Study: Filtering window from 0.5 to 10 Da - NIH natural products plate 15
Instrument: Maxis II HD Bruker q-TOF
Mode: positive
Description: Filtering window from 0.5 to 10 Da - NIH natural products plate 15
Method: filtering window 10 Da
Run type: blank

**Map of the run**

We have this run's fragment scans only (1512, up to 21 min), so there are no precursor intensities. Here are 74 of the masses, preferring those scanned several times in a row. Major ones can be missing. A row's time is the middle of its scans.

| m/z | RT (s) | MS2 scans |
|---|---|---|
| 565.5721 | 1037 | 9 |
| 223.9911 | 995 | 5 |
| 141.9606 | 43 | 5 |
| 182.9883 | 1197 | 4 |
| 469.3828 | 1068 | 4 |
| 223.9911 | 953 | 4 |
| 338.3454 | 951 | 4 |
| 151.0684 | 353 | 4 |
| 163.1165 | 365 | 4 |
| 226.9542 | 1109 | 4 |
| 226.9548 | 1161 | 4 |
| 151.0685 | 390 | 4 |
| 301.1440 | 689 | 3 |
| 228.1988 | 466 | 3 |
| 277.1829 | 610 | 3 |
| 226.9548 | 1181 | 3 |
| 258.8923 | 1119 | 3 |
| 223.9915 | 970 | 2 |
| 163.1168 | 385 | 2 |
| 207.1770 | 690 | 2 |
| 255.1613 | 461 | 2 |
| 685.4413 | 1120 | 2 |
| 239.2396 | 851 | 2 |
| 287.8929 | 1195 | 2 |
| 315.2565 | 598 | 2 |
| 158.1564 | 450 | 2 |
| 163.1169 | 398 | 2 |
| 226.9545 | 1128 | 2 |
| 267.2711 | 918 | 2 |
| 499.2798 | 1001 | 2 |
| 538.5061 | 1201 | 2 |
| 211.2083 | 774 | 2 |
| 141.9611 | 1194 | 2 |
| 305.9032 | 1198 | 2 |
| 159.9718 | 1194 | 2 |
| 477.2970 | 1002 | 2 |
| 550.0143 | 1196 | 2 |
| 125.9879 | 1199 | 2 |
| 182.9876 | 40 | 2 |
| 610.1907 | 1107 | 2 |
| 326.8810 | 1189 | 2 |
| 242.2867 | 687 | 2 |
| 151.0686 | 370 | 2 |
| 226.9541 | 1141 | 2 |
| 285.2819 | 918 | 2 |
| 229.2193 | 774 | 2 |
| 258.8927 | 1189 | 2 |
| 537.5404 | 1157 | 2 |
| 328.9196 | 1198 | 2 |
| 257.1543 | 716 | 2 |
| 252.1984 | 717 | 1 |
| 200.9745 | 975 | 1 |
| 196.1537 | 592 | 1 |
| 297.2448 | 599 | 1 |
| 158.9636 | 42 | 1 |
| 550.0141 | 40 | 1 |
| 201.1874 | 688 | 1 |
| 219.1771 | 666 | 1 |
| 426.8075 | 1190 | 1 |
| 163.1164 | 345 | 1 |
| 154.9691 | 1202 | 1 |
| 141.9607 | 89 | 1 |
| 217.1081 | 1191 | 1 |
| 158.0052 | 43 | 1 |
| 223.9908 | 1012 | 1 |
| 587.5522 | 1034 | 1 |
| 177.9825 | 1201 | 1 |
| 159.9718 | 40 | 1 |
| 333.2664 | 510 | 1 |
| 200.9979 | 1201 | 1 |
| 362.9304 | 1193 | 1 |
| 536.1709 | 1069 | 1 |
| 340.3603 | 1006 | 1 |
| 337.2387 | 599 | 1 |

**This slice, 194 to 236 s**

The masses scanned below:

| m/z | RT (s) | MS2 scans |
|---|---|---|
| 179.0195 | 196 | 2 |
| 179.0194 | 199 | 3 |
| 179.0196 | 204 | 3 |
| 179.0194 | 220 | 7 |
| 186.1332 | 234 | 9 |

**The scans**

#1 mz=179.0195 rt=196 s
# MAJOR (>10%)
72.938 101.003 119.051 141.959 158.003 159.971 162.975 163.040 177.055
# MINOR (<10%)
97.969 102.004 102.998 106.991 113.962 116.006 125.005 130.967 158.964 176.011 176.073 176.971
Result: Tentative composition C4H12NaO2S2+. A better scan would help confirm this.

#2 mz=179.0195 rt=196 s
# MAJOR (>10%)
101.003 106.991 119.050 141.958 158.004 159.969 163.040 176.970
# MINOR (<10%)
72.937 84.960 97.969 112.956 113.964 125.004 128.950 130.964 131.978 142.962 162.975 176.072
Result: Tentative composition C4H12NaO2S2+. A better scan would help confirm this.

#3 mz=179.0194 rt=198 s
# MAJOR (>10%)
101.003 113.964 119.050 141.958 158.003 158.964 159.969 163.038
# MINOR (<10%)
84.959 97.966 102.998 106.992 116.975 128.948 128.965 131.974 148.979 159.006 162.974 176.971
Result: Tentative composition C4H12NaO2S2+. A better scan would help confirm this.

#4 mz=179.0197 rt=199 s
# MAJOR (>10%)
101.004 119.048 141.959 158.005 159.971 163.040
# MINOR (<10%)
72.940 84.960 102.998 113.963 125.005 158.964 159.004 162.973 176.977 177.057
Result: Tentative composition C4H12NaO2S2+. A better scan would help confirm this.

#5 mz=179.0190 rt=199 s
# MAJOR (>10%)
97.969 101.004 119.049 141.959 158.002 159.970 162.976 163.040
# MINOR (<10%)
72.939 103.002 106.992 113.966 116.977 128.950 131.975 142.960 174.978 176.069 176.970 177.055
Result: Tentative composition C4H12NaO2S2+. A better scan would help confirm this.

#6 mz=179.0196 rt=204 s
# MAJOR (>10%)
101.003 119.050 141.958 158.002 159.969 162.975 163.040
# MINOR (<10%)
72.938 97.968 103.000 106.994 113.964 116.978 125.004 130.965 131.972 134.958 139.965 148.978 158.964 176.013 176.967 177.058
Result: Tentative composition C4H12NaO2S2+. A better scan would help confirm this.

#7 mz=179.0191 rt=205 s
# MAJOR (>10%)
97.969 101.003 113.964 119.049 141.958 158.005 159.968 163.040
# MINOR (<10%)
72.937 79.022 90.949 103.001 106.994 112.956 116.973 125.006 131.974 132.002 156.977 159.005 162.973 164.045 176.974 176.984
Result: The ion is C4H12NaO2S2+. A better scan would help confirm this.

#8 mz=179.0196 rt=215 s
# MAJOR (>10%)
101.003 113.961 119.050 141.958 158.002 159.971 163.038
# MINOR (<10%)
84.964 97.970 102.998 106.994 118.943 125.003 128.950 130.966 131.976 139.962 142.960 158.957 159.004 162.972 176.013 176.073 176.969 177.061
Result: The ion is C4H12NaO2S2+. A better scan would help confirm this.

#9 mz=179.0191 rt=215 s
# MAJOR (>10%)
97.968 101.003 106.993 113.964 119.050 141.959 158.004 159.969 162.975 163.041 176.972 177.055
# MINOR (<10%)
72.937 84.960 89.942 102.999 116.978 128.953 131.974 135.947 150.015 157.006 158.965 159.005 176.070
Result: The ion is C4H12NaO2S2+. A better scan would help confirm this.

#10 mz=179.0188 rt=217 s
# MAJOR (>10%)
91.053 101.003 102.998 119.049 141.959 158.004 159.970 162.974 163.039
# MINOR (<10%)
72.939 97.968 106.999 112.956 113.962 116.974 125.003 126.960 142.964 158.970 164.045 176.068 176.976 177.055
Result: Tentative composition C4H12NaO2S2+. A better scan would help confirm this.

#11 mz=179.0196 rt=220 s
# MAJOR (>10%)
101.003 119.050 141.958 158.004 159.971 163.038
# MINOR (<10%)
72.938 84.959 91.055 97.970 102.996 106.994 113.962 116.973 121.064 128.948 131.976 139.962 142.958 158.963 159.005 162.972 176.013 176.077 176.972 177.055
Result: The ion is C4H12NaO2S2+. A better scan would help confirm this.

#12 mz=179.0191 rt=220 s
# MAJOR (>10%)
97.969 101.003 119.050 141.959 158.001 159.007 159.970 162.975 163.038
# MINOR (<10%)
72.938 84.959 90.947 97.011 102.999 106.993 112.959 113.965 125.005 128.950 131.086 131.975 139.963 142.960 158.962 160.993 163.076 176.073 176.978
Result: The ion is C4H12NaO2S2+. A better scan would help confirm this.

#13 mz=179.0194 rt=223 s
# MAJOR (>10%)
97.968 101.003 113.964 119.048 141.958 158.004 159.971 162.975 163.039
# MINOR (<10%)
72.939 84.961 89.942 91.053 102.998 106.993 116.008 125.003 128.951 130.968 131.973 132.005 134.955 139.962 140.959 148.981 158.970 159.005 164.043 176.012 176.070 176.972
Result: Tentative composition C4H12NaO2S2+. A better scan would help confirm this.

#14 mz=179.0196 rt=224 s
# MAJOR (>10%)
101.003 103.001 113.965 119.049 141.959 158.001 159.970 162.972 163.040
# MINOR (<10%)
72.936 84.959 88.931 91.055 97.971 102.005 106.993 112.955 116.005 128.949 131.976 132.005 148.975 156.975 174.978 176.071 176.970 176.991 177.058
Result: Tentative composition C4H12NaO2S2+. A better scan would help confirm this.

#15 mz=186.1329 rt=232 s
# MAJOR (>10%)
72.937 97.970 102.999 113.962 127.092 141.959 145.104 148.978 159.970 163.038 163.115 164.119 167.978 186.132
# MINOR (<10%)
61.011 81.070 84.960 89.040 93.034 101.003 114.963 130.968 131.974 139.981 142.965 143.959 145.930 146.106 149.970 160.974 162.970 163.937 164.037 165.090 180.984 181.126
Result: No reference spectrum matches. Formula: undetermined.

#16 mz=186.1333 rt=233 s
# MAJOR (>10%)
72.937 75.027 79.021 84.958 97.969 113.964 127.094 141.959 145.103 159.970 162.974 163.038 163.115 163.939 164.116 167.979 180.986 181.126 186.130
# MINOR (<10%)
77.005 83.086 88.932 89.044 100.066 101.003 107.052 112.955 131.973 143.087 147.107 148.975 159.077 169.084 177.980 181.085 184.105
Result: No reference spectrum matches. Formula: undetermined.

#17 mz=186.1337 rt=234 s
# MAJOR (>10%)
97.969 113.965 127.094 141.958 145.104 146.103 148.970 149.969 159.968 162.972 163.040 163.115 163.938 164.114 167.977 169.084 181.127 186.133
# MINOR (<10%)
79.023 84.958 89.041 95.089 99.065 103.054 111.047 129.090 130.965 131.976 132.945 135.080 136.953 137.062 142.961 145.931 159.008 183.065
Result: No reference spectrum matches. Formula: undetermined.

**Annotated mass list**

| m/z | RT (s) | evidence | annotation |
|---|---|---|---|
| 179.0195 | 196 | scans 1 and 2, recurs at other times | tentatively C4H12NaO2S2+ (perhaps background, or a peak's tail) |
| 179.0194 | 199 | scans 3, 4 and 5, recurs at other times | tentatively C4H12NaO2S2+ (perhaps background, or a peak's tail) |
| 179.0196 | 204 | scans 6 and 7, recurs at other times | tentatively C4H12NaO2S2+ (perhaps background, or a peak's tail) |
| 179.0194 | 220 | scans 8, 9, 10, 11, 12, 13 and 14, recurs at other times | probably C4H12NaO2S2+ (perhaps background, or a peak's tail) |
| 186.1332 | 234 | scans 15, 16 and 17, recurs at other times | not assigned (perhaps background, or a peak's tail) |